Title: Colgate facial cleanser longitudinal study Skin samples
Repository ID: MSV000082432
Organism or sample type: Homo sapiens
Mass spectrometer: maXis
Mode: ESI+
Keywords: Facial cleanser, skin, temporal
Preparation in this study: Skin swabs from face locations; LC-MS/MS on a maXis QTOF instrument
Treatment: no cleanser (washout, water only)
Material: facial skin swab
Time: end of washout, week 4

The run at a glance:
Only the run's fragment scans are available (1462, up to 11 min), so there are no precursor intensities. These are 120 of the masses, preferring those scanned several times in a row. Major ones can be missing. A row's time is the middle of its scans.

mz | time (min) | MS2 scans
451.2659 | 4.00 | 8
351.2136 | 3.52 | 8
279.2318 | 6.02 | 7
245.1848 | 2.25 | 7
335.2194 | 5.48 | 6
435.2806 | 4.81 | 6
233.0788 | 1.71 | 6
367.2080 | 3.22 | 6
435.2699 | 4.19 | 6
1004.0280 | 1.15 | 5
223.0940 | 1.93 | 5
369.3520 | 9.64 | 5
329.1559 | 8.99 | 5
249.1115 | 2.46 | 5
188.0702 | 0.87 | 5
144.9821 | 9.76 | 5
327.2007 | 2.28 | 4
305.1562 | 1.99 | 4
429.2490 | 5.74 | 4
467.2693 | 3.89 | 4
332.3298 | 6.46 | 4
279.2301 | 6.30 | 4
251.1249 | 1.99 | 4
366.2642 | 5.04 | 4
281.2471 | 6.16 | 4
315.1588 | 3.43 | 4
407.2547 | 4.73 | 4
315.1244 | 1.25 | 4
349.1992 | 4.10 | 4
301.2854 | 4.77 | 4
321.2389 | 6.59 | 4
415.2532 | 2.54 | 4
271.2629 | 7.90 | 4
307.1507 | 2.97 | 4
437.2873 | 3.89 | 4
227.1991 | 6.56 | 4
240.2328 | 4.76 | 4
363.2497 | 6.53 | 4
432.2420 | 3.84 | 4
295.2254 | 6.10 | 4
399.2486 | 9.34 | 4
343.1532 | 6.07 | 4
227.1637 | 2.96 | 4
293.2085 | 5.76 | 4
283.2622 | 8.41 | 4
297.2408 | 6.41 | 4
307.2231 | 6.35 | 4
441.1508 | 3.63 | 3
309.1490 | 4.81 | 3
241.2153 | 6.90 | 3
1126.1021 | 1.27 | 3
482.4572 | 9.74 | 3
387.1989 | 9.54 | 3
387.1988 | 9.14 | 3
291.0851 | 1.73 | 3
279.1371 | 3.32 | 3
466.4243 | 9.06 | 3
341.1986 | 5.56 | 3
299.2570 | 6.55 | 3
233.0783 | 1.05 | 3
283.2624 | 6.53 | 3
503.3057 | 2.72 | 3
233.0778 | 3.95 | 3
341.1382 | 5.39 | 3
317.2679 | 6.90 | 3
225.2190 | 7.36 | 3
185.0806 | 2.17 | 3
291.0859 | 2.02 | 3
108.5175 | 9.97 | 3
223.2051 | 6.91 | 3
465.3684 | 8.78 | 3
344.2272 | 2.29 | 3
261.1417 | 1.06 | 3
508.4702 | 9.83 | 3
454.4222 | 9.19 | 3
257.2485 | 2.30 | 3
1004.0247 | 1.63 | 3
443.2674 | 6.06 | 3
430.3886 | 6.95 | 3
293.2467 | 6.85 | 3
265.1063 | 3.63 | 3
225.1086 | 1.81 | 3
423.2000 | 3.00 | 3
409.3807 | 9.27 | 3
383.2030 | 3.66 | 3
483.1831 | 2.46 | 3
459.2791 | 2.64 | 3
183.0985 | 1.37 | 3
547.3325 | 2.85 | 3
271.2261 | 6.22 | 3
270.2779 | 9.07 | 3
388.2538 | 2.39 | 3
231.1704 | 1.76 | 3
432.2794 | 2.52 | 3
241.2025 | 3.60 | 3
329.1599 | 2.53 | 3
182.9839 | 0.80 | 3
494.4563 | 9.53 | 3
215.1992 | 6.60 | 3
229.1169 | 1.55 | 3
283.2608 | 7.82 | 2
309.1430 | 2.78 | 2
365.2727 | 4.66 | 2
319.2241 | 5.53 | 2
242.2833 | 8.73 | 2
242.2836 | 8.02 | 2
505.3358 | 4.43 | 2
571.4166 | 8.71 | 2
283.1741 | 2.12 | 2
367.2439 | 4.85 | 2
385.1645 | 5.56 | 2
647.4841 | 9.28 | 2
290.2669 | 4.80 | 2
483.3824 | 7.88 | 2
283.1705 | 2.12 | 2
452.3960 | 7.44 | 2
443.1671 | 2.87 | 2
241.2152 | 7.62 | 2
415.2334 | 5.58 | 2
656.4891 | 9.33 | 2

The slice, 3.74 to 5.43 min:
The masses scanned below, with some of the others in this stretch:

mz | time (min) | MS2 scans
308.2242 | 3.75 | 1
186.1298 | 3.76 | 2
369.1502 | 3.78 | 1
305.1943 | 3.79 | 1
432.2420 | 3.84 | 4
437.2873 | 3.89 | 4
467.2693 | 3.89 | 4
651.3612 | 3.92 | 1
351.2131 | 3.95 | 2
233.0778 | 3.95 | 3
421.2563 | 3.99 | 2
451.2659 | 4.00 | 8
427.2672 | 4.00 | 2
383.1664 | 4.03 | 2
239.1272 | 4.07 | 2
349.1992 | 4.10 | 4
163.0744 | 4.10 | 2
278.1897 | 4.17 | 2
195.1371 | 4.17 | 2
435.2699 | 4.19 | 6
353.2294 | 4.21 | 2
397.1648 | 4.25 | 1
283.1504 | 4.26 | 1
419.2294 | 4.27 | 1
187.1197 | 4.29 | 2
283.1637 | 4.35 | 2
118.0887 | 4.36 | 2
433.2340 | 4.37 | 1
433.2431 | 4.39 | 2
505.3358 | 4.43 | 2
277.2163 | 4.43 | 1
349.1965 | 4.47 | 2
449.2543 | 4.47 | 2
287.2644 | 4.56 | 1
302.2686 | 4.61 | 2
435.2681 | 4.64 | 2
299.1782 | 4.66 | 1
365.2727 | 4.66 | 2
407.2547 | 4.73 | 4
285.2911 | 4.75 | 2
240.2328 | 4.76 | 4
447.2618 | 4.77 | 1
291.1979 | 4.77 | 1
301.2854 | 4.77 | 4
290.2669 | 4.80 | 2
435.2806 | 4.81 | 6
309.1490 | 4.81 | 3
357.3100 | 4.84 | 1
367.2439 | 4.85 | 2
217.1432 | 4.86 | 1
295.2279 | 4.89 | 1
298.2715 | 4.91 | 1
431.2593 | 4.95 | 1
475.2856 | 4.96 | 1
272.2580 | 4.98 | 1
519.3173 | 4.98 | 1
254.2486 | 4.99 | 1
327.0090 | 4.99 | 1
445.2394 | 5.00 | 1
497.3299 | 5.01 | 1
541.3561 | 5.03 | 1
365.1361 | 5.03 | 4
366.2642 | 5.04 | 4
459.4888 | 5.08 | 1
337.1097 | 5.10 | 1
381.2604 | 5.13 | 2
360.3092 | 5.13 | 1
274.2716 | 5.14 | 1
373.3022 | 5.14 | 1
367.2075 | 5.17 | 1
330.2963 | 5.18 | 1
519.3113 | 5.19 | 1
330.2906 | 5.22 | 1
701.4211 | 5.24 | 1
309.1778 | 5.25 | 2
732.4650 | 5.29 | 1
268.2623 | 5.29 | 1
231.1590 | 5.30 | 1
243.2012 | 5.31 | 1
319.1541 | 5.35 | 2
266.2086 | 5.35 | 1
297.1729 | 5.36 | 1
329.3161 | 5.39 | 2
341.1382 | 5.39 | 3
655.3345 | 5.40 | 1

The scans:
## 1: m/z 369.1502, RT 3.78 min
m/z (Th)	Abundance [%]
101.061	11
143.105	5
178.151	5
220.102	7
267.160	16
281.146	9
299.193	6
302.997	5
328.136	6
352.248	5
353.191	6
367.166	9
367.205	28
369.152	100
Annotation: Tentative composition C16H26NaO8+. This ion alone may not settle the call.

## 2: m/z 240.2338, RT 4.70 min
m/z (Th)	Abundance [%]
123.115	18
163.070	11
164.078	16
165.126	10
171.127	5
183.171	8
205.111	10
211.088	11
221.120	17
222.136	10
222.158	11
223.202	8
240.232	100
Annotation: Tentative composition C15H30NO+. A better scan would help confirm this.

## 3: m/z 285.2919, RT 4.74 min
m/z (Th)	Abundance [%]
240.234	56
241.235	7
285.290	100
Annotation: Likely formula C17H36N2O ([M+H]+, ion C17H37N2O+). A better scan would help confirm this.
Structure candidates for C17H36N2O [M+H]+, most likely first: N-[3-(Dimethylamino)propyl]dodecanamide, CCCCCCCCCCCC(=O)NCCCN(C)C: 0.09; N-[2-(dimethylamino)ethyl]tridecanamide, CCCCCCCCCCCCC(=O)NCCN(C)C: 0.04; N-[3-(ethylamino)propyl]dodecanamide, CCCCCCCCCCCC(=O)NCCCNCC: 0.03; other: 0.84
Peak formulas, by exact mass: 240.234 C15H30NO+; 285.290 C17H37N2O+ precursor

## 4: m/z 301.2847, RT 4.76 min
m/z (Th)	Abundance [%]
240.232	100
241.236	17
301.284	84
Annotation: Likely lauramidopropyl dimethylamine oxide, CCCCCCCCCCCC(=O)NCCC[N+](C)(C)[O-] or a close isomer (C17H36N2O2, [M+H]+). Class: Fatty Acyls.
Peak formulas, by exact mass: 240.232 C15H30NO+; 301.284 C17H37N2O2+ precursor

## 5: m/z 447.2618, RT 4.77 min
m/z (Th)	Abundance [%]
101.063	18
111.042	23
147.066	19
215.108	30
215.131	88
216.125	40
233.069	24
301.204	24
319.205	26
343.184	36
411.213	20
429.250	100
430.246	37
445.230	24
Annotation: Neutral losses: H2O to 429.250, C6H10O4 to 301.204.

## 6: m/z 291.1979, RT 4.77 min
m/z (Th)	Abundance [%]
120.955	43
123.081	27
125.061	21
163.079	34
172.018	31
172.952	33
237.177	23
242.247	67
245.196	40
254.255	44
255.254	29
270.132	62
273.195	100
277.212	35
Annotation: Ion formula C15H31O3S+; adduct and structure open. A better scan would help confirm this.

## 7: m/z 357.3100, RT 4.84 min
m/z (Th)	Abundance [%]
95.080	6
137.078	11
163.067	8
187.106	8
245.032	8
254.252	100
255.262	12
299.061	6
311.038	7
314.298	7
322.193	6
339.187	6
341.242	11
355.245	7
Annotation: Ion formula C20H41N2O3+; adduct and structure open. A better scan would help confirm this. Some main peaks are unassigned, so the spectrum may be mixed.

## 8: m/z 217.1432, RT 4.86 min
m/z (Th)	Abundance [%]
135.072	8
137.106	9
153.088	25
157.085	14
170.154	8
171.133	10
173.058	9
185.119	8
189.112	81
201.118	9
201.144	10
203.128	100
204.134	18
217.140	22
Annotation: Likely formula C11H20O4 ([M+H]+, ion C11H21O4+). A better scan would help confirm this.
Structure candidates for C11H20O4 [M+H]+, most likely first: Dimethyl azelate, COC(=O)CCCCCCCC(=O)OC: 0.37; Undecanedioic acid, O=C(O)CCCCCCCCCC(=O)O: 0.05; 10-Methoxy-10-oxodecanoic acid, COC(=O)CCCCCCCCC(=O)O: 0.04; other: 0.54
Peak formulas, by exact mass: 157.085 C8H13O3+; 189.112 C9H17O4+; 203.128 C10H19O4+

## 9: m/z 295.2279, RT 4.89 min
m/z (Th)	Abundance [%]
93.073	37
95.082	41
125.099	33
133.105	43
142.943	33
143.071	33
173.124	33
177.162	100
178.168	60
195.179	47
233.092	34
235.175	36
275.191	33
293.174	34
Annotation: Ion formula C18H31O3+; adduct and structure open. A better scan would help confirm this. Some main peaks are unassigned, so the spectrum may be mixed.

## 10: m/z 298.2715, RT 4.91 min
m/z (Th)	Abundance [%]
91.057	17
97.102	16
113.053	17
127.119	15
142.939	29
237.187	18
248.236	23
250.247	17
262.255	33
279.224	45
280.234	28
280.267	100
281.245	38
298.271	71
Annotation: Tentative composition C18H36NO2+. Some main peaks are unassigned, so the spectrum may be mixed.

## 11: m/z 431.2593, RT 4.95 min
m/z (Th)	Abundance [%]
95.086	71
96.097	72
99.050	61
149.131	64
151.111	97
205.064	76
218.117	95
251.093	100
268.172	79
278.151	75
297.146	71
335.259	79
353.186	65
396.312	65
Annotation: Ion formula C20H40NaO8+; adduct and structure open. This ion alone may not settle the call.

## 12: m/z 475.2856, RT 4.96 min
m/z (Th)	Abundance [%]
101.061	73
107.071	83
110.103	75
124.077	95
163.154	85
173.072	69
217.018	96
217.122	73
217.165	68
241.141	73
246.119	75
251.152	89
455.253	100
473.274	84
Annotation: Ion formula C22H44NaO9+; adduct and structure open. This ion alone may not settle the call.

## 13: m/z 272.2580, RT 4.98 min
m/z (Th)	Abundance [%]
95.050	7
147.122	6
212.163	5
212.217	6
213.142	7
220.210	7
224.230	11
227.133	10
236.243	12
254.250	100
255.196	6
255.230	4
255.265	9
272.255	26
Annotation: Ion formula C16H34NO2+; adduct and structure open.

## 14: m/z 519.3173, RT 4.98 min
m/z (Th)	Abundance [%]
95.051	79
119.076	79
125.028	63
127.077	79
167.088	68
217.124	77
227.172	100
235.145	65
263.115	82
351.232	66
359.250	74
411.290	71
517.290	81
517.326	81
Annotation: Tentative composition C24H48NaO10+. This ion alone may not settle the call.

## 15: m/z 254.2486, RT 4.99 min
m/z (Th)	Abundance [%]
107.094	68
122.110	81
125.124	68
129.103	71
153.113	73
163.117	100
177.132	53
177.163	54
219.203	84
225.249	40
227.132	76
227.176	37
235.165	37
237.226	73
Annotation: No annotation.

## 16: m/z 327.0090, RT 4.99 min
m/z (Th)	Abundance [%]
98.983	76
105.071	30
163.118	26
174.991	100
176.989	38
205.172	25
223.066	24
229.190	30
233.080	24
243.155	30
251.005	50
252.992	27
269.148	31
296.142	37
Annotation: Ion formula C9H19Cl3O4P+; adduct and structure open. A better scan would help confirm this. Some main peaks are unassigned, so the spectrum may be mixed.

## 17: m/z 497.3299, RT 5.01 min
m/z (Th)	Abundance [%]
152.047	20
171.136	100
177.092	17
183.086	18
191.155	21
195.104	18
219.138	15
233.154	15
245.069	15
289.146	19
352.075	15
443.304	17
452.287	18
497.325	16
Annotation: Tentative composition C24H49O10+. A better scan would help confirm this. Some main peaks are unassigned, so the spectrum may be mixed.

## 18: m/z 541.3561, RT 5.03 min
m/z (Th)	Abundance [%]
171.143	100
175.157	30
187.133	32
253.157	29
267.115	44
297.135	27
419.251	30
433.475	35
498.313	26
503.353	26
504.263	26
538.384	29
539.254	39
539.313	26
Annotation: Ion formula C26H53O11+; adduct and structure open. A better scan would help confirm this. Some main peaks are unassigned, so the spectrum may be mixed.

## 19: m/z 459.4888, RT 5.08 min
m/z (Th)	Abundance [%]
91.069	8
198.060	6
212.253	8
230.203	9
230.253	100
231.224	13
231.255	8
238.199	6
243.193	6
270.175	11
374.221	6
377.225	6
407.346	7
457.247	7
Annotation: Tentative composition C28H63N2O2+. A better scan would help confirm this. Some main peaks are unassigned, so the spectrum may be mixed.

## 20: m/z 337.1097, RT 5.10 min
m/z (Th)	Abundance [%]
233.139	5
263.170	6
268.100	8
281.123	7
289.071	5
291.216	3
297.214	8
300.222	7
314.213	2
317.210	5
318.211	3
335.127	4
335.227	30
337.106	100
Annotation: Tentative composition C15H22NaO5S+. This ion alone may not settle the call.

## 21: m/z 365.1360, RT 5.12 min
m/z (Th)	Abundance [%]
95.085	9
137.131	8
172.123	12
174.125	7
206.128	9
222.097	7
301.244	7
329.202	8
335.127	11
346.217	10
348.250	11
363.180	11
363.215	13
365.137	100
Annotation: Tentative composition C20H22NaO5+. This ion alone may not settle the call.

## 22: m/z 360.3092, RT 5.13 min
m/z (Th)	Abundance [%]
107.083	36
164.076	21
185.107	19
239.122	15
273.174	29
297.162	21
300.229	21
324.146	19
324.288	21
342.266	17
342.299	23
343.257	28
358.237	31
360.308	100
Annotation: Tentative composition C20H42NO4+. A better scan would help confirm this. Some main peaks are unassigned, so the spectrum may be mixed.

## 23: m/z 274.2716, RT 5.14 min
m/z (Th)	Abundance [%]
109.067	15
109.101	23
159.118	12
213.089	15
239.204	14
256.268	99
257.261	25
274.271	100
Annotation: Ion formula C16H36NO2+; adduct and structure open. A better scan would help confirm this.

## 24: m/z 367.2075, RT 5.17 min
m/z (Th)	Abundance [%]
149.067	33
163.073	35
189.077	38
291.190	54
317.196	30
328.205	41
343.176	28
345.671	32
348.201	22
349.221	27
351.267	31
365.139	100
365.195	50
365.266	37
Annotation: Tentative composition C18H32NaO6+. This ion alone may not settle the call.

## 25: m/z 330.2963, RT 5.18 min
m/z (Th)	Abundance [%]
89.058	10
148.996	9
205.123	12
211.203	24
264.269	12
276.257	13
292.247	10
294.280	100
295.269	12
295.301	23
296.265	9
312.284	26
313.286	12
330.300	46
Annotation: Neutral losses: H2O to 312.284. Fragments with one fitting formula: 89.058 C4H9O2+.

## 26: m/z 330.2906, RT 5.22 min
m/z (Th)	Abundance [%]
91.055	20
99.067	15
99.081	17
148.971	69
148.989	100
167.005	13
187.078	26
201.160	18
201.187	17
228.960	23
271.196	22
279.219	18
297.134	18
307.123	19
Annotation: Fragments with one fitting formula: 99.081 C6H11O+, 91.055 C7H7+.

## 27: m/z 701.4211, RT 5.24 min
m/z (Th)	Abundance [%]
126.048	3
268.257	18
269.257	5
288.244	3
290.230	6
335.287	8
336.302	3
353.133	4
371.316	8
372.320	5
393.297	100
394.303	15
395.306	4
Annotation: Formula candidates: C42H55F2N4O3+, score 0.26.

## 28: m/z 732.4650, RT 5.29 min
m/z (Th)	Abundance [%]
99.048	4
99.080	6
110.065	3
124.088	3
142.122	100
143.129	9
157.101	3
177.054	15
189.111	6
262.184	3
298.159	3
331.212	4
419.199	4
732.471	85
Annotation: Likely Spinosyn A, CCC1CCCC(OC2CCC(N(C)C)C(C)O2)C(C)C(=O)C2=CC3C(C=CC4CC(OC5OC(C)C(OC)C(OC)C5OC)CC43)C2CC(=O)O1 or a close isomer (C41H65NO10, [M+H]+). Class: Organooxygen compounds.
Peak formulas, by exact mass: 99.080 C6H11O+; 142.122 C8H16NO+; 177.054 C10H9O3+; 189.111 C9H17O4+; 732.471 C41H66NO10+ precursor

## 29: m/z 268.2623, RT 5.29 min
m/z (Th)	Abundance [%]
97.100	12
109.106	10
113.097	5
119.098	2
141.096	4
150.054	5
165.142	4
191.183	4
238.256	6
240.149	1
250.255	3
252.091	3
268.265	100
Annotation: Tentative composition C17H34NO+.

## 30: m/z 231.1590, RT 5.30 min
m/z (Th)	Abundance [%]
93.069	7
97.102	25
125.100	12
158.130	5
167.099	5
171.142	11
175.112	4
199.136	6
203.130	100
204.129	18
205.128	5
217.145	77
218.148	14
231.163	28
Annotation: Tentative composition C12H23O4+. A better scan would help confirm this.

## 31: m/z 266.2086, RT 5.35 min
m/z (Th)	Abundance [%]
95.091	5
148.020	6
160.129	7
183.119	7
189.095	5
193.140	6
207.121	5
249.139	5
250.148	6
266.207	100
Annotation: Ion formula C14H29NNaO2+; adduct and structure open. This ion alone may not settle the call.

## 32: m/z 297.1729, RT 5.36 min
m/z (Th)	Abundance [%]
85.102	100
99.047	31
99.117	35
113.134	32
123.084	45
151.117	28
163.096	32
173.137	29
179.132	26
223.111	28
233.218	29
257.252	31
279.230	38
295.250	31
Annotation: Neutral losses: C6H10O4 to 151.117. Fragments with one fitting formula: 99.117 C7H15+, 85.102 C6H13+.

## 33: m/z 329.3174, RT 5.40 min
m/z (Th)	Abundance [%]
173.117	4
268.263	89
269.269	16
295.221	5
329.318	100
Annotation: Likely formula C19H40N2O2 ([M+H]+, ion C19H41N2O2+). A better scan would help confirm this.
Structure candidates for C19H40N2O2 [M+H]+, most likely first: N,N-dimethyl-3-(tetradecanoylamino)propan-1-amine oxide, CCCCCCCCCCCCCC(=O)NCCC[N+](C)(C)[O-]: 0.42; other: 0.58
Peak formulas, by exact mass: 268.263 C17H34NO+; 329.318 C19H41N2O2+ precursor

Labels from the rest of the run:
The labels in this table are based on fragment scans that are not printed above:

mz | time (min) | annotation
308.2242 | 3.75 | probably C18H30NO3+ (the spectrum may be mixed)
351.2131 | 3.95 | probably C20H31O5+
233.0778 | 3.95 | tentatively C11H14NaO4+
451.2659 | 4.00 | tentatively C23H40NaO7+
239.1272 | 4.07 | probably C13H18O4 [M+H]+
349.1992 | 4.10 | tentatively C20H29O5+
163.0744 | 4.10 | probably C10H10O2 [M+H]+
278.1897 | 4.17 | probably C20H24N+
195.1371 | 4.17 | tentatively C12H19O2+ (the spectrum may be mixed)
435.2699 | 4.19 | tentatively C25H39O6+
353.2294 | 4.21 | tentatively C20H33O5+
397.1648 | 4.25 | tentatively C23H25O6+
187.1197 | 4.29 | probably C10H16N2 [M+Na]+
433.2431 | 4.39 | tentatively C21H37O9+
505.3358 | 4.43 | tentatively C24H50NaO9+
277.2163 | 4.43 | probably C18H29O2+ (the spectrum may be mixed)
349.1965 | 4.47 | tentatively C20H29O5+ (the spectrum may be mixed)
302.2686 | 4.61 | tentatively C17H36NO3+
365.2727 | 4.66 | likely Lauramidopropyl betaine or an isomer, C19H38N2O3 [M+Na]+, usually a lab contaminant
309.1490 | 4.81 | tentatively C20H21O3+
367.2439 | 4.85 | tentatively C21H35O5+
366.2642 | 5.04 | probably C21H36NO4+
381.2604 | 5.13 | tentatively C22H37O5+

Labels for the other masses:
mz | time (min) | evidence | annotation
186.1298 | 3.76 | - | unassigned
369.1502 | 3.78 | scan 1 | tentatively C16H26NaO8+
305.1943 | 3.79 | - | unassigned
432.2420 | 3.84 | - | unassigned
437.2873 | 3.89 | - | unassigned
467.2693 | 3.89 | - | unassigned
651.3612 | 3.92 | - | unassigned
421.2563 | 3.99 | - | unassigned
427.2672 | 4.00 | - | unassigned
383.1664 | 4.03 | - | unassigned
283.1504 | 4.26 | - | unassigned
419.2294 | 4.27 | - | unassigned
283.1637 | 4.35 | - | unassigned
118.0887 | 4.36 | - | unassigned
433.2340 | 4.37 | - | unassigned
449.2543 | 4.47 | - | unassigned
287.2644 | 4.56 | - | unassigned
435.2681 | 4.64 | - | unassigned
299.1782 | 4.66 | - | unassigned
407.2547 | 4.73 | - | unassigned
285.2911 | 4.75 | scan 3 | probably C17H36N2O [M+H]+
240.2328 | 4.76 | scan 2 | tentatively C15H30NO+
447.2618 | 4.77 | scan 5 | unassigned
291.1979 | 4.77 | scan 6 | probably C15H31O3S+
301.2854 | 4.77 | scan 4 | likely lauramidopropyl dimethylamine oxide or an isomer, C17H36N2O2 [M+H]+, usually a lab contaminant
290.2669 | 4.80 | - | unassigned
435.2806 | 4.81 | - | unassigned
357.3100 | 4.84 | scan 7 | probably C20H41N2O3+ (the spectrum may be mixed)
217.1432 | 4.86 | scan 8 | probably C11H20O4 [M+H]+
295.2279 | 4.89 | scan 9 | probably C18H31O3+ (the spectrum may be mixed)
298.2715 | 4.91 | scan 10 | tentatively C18H36NO2+ (the spectrum may be mixed)
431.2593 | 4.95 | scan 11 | probably C20H40NaO8+
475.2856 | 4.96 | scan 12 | probably C22H44NaO9+
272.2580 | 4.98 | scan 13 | probably C16H34NO2+
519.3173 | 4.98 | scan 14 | tentatively C24H48NaO10+
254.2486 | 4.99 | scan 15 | unassigned
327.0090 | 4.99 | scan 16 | probably C9H19Cl3O4P+ (the spectrum may be mixed)
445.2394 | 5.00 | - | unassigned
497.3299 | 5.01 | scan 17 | tentatively C24H49O10+ (the spectrum may be mixed)
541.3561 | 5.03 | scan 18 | probably C26H53O11+ (the spectrum may be mixed)
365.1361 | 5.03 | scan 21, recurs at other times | tentatively C20H22NaO5+ (perhaps background, or a peak's tail)
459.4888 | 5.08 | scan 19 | tentatively C28H63N2O2+ (the spectrum may be mixed)
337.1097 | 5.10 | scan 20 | tentatively C15H22NaO5S+
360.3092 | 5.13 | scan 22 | tentatively C20H42NO4+ (the spectrum may be mixed)
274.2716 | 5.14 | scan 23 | probably C16H36NO2+
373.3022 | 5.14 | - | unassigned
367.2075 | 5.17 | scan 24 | tentatively C18H32NaO6+
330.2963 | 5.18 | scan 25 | unassigned
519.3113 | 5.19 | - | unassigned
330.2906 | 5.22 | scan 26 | unassigned
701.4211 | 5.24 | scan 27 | unassigned
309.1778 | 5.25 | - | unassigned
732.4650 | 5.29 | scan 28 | likely Spinosyn A or an isomer, C41H65NO10 [M+H]+
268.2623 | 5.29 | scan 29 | tentatively C17H34NO+
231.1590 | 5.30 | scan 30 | tentatively C12H23O4+
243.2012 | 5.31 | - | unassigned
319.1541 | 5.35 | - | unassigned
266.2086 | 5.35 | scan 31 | probably C14H29NNaO2+
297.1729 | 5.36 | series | probably a PEG-type polymer or detergent, one of a series 44.026 Da apart in neutral mass
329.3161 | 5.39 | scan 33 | probably C19H40N2O2 [M+H]+
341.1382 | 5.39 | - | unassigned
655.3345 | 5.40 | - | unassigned